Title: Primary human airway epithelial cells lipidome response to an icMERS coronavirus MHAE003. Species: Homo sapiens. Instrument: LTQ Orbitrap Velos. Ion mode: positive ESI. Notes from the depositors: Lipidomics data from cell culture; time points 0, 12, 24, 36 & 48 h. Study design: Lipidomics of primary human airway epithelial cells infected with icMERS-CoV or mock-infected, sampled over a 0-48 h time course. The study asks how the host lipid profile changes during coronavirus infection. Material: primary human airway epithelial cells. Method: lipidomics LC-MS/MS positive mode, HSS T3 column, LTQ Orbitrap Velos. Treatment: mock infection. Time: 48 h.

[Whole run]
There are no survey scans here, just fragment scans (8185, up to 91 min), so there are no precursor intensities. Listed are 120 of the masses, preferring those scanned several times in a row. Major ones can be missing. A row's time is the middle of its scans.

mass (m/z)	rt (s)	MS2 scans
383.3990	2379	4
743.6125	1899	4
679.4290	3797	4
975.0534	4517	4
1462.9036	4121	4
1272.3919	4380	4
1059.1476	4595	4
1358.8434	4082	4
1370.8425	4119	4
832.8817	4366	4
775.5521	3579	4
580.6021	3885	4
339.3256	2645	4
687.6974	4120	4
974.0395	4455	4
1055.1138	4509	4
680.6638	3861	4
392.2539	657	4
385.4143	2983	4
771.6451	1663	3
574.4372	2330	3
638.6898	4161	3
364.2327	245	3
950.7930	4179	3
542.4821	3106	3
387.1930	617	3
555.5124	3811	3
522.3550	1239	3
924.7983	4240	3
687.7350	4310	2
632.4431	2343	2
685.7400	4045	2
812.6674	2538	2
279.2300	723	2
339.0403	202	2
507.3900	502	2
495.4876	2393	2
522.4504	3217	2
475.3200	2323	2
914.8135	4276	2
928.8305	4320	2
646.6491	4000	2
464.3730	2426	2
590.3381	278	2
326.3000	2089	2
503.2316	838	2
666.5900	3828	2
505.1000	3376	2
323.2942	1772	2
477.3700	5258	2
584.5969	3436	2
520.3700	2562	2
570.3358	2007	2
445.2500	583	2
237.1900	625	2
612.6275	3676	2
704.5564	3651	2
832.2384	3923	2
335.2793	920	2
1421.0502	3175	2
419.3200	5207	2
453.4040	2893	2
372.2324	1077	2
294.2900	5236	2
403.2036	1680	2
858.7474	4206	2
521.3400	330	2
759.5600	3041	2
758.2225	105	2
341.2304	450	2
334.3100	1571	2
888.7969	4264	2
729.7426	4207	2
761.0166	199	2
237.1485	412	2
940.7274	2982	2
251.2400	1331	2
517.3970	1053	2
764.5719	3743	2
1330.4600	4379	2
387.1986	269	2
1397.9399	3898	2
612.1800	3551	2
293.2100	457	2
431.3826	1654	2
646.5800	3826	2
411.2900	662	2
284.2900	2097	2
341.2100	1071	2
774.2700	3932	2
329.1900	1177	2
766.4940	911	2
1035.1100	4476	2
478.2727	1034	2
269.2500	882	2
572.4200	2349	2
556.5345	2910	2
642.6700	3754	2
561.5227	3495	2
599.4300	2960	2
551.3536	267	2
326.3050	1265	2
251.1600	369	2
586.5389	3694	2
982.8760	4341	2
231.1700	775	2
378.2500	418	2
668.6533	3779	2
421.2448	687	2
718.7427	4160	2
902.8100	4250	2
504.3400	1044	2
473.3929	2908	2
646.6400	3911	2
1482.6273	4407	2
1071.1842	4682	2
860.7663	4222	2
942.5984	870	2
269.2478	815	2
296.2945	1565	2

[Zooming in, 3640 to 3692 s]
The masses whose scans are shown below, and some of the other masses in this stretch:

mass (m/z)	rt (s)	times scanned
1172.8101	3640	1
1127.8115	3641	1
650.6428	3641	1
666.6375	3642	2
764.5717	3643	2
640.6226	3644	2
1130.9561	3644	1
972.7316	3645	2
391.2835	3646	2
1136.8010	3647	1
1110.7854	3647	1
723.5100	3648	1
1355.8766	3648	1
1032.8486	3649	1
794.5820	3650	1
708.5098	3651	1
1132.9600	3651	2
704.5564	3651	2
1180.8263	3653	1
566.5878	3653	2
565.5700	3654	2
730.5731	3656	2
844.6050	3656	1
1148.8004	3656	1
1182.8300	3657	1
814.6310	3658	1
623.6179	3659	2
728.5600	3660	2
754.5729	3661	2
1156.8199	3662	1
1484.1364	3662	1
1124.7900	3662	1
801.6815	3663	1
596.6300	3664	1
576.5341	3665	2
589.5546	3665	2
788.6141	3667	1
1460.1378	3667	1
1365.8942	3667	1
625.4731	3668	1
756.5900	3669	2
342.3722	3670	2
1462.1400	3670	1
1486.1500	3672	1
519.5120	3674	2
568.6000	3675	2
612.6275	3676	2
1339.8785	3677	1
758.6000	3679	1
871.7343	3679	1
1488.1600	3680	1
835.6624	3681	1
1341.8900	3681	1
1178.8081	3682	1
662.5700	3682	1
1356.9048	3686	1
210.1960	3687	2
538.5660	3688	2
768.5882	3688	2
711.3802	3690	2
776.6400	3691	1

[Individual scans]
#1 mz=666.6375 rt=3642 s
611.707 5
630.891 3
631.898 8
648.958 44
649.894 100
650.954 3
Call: Best ion formula, uncertain: C42H84NO4+. Much of the strong signal is not assigned to this ion.

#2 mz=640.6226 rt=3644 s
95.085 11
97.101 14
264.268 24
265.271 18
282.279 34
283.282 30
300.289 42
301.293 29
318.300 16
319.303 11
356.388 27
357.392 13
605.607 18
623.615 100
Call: Ion formula C40H82NO4+; adduct and structure open.

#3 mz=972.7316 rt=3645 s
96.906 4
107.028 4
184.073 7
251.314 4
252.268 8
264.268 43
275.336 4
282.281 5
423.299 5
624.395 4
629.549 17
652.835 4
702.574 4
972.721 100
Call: [M+H]+ of Hex2Cer 42:2;O2, C54H101NO13.
Fragment ions: 252.268: C17H34N+ | 264.268: C18H34N+ | 282.281: C18H36NO+ | 423.299: C24H41NO5+• | 624.395: C30H58NO12+ | 629.549: C41H73O4+

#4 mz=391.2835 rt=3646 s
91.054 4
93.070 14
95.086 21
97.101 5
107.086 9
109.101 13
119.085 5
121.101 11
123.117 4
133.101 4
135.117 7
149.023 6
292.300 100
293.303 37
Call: Best ion formula, uncertain: C24H39O4+.

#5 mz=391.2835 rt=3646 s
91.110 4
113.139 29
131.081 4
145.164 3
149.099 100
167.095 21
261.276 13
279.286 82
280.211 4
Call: Best ion formula, uncertain: C24H39O4+. A better scan would help confirm this. Much of the strong signal is not assigned to this ion.

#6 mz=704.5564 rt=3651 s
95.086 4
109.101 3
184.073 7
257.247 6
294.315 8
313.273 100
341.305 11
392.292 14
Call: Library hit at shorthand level: PE O-34:1 | C39H78NO7P | [M+H]+. Only the total of carbons and double bonds is known.
Fragment ions: 95.086: C7H11+ | 109.101: C8H13+ | 184.073: C5H15NO4P+ | 257.247: C16H33O2+ | 294.315: C20H40N+ | 313.273: C19H37O3+ | 341.305: C21H41O3+ | 392.292: C20H43NO4P+

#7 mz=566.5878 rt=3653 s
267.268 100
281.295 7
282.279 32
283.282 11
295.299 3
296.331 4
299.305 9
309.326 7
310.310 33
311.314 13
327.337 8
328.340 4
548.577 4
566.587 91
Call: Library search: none. Formula candidates: C37H76NO2+ 0.72. If right, neutral C37H75NO2, [M+H]+. Assuming C37H76NO2+: peaks explained: 310.310 C20H40NO+, 296.331 C20H42N+, 282.279 C18H36NO+, 267.268 C18H35O+.

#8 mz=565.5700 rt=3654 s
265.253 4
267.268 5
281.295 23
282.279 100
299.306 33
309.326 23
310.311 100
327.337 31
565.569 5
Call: Likely N-[2-(hexadecanoylamino)ethyl]octadecanamide, CCCCCCCCCCCCCCCCCC(=O)NCCNC(=O)CCCCCCCCCCCCCCC or a close isomer (C36H72N2O2, [M+H]+). Likely class: Fatty Acyls.
Fragment ions: 267.268: C18H35O+ | 281.295: C18H37N2+ | 282.279: C18H36NO+ | 299.306: C18H39N2O+ | 309.326: C20H41N2+ | 310.311: C20H40NO+ | 327.337: C20H43N2O+ | 565.569: C36H73N2O2+ precursor

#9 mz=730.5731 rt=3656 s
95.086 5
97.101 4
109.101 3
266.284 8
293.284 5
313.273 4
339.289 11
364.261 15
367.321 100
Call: Ion formula C41H81NO7P+; adduct and structure open. Likely class: Glycerophospholipids.
Fragment ions: 95.086: C7H11+ | 266.284: C18H36N+ | 293.284: C20H37O+ | 313.273: C19H37O3+ | 339.289: C21H39O3+ | 367.321: C23H43O3+

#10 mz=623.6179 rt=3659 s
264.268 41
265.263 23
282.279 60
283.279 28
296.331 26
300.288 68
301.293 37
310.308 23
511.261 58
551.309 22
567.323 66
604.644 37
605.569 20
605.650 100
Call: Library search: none. No formula scored well.

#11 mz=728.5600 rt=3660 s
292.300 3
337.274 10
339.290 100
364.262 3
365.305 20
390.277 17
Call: Best ion formula, uncertain: C41H79NO7P+. Likely class: Glycerophospholipids.
Fragment ions: 337.274: C21H37O3+ | 339.290: C21H39O3+ | 365.305: C23H41O3+

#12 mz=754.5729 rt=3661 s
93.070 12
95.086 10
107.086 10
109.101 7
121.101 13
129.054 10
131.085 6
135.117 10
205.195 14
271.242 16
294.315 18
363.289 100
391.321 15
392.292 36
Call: Ion formula C43H81NO7P+; adduct and structure open.
Fragment ions: 93.070: C7H9+ | 95.086: C7H11+ | 107.086: C8H11+ | 109.101: C8H13+ | 121.101: C9H13+ | 129.054: C6H9O3+ | 131.085: C10H11+ | 135.117: C10H15+ | 205.195: C15H25+ | 271.242: C20H31+ | 294.315: C20H40N+ | 363.289: C23H39O3+ | 391.321: C25H43O3+

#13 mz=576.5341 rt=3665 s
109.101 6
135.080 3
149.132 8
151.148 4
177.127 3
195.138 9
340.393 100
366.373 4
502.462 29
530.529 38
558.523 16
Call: C37H70NO3+; most likely C37H69NO3 as [M+H]+. No structure assigned.
Fragment ions: 109.101: C8H13+ | 149.132: C11H17+ | 195.138: C12H19O2+ | 340.393: C23H50N+ | 502.462: C33H60NO2+ (C4H10O lost) | 530.529: C36H68NO+ (CH2O2 lost) | 558.523: C37H68NO2+ (H2O lost)

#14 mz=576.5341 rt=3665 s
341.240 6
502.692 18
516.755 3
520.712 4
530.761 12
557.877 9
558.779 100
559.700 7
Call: Ion formula C37H70NO3+; adduct and structure open. A better scan would help confirm this.

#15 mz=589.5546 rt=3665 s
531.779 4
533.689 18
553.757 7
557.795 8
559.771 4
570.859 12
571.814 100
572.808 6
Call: Ion formula C39H73O3+; adduct and structure open. A better scan would help confirm this. Much of the strong signal is not assigned to this ion.

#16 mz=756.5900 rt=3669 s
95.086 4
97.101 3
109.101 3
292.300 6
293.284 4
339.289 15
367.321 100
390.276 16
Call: Ion formula C43H83NO7P+; adduct and structure open.
Fragment ions: 95.086: C7H11+ | 292.300: C20H38N+ | 293.284: C20H37O+ | 339.289: C21H39O3+ | 367.321: C23H43O3+

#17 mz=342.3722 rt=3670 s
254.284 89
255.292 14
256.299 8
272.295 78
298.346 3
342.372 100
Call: Ion formula C22H48NO+; adduct and structure open.
Fragment ions: 254.284: C17H36N+ (C5H12O lost) | 256.299: C17H38N+ (C5H10O lost) | 272.295: C17H38NO+ (C5H10 lost) | 342.372: C22H48NO+ precursor

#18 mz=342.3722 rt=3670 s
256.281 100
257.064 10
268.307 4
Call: Ion formula C22H48NO+; adduct and structure open. A better scan would help confirm this. Much of the strong signal is not assigned to this ion.

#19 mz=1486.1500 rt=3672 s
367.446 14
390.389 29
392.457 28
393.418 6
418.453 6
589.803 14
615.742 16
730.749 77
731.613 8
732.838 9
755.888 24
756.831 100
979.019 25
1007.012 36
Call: Best ion formula, uncertain: C82H164N2NaO14P2+. Another ion of the same compound would help confirm this. Much of the strong signal is not assigned to this ion.

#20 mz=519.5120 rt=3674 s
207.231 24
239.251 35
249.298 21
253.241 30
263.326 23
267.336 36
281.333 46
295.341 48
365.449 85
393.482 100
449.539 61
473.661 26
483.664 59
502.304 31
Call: Best ion formula, uncertain: C35H67O2+. A better scan would help confirm this. Much of the strong signal is not assigned to this ion.

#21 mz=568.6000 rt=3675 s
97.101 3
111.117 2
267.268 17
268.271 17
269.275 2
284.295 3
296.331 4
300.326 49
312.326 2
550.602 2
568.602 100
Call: Best ion formula, uncertain: C37H78NO2+. A better scan would help confirm this.
Fragment ions: 97.101: C7H13+ | 267.268: C18H35O+ | 284.295: C18H38NO+ | 296.331: C20H42N+ | 300.326: C19H42NO+ | 312.326: C20H42NO+ | 568.602: C37H78NO2+ precursor

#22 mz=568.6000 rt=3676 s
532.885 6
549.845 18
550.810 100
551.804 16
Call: Best ion formula, uncertain: C37H78NO2+. A better scan would help confirm this.

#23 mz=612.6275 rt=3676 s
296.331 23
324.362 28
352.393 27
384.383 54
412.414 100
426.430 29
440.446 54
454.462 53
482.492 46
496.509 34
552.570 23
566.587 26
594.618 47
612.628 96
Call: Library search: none. Formula candidates: C39H82NO3+ 0.90. If right, neutral C39H81NO3, [M+H]+. Assuming C39H82NO3+: assigned ions: 594.618 C39H80NO2+, 566.587 C37H76NO2+, 552.570 C36H74NO2+, 496.509 C32H66NO2+, 482.492 C31H64NO2+, 454.462 C29H60NO2+, 440.446 C28H58NO2+, 426.430 C27H56NO2+, 412.414 C26H54NO2+, 384.383 C24H50NO2+, 352.393 C24H50N+, 324.362 C22H46N+, 296.331 C20H42N+. Mass differences fit H2O to 594.618, C2H6O to 566.587.

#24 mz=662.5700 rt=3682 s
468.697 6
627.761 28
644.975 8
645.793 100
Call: Ion formula C41H76NO5+; adduct and structure open. A better scan would help confirm this. Much of the strong signal is not assigned to this ion.

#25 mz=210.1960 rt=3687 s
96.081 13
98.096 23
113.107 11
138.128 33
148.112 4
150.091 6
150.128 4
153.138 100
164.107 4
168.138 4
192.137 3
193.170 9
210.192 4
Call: C12H24N3+; most likely C12H23N3 as [M+H]+. No structure assigned.
Fragment ions: 96.081: C6H10N+ | 98.096: C6H12N+ | 113.107: C6H13N2+ (C6H11N lost) | 138.128: C9H16N+ (C3H8N2 lost) | 150.128: C10H16N+ (C2H8N2 lost) | 153.138: C9H17N2+ (C3H7N lost) | 193.170: C12H21N2+ (NH3 lost)

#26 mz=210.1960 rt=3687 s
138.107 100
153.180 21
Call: Ion formula C12H24N3+; adduct and structure open. A better scan would help confirm this. Much of the strong signal is not assigned to this ion.

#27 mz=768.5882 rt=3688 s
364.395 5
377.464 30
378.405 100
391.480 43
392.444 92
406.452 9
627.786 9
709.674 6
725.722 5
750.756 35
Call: Best ion formula, uncertain: C44H83NO7P+. Much of the strong signal is not assigned to this ion.

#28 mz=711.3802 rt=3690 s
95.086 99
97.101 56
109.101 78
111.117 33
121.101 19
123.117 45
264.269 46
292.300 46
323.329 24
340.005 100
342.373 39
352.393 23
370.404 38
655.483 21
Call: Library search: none. No formula scored well. Fragments with one fitting formula: 123.117 C9H15+, 121.101 C9H13+, 111.117 C8H15+, 109.101 C8H13+, 97.101 C7H13+, 95.086 C7H11+.

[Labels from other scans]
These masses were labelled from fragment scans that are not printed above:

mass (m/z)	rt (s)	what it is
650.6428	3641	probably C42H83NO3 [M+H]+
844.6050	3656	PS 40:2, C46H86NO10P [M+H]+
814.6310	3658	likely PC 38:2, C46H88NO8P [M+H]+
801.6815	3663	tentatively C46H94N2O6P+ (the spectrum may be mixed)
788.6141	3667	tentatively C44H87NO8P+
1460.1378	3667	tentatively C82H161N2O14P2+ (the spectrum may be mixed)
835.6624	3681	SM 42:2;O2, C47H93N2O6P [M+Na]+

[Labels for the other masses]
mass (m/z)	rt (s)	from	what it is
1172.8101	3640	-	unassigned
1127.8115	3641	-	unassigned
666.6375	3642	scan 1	tentatively C42H84NO4+ (the spectrum may be mixed)
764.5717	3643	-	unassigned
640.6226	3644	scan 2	probably C40H82NO4+
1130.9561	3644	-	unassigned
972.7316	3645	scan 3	Hex2Cer 42:2;O2, C54H101NO13 [M+H]+
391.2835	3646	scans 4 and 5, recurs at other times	tentatively C24H39O4+ (perhaps background, or a peak's tail)
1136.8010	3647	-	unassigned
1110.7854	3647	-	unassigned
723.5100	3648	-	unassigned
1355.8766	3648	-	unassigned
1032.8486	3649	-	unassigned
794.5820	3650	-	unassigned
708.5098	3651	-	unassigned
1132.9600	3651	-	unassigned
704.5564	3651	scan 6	putatively PE O-34:1, C39H78NO7P [M+H]+
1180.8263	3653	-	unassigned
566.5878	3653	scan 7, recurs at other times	unassigned (perhaps background, or a peak's tail)
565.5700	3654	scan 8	likely N-[2-(hexadecanoylamino)ethyl]octadecanamide or an isomer, C36H72N2O2 [M+H]+, usually a lab contaminant
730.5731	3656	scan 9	C41H81NO7P+
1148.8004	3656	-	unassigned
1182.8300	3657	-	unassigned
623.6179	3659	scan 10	unassigned
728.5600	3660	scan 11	tentatively C41H79NO7P+
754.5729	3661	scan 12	C43H81NO7P+
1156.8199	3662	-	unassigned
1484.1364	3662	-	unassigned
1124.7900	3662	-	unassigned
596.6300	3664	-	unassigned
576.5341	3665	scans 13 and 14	probably C37H69NO3 [M+H]+
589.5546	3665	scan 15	probably C39H73O3+ (the spectrum may be mixed)
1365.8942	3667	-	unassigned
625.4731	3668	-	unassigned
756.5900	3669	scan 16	C43H83NO7P+
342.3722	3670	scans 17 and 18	C22H48NO+
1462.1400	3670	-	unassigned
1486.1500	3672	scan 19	tentatively C82H164N2NaO14P2+ (the spectrum may be mixed)
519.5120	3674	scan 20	tentatively C35H67O2+ (the spectrum may be mixed)
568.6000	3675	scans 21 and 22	tentatively C37H78NO2+
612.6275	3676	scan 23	unassigned
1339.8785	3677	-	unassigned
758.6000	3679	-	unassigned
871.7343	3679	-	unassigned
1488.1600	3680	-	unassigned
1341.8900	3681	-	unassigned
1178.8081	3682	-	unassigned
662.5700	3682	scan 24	probably C41H76NO5+ (the spectrum may be mixed)
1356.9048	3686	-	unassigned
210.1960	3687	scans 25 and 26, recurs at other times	probably C12H23N3 [M+H]+ (perhaps background, or a peak's tail)
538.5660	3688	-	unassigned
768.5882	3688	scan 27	tentatively C44H83NO7P+ (the spectrum may be mixed)
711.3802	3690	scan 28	unassigned
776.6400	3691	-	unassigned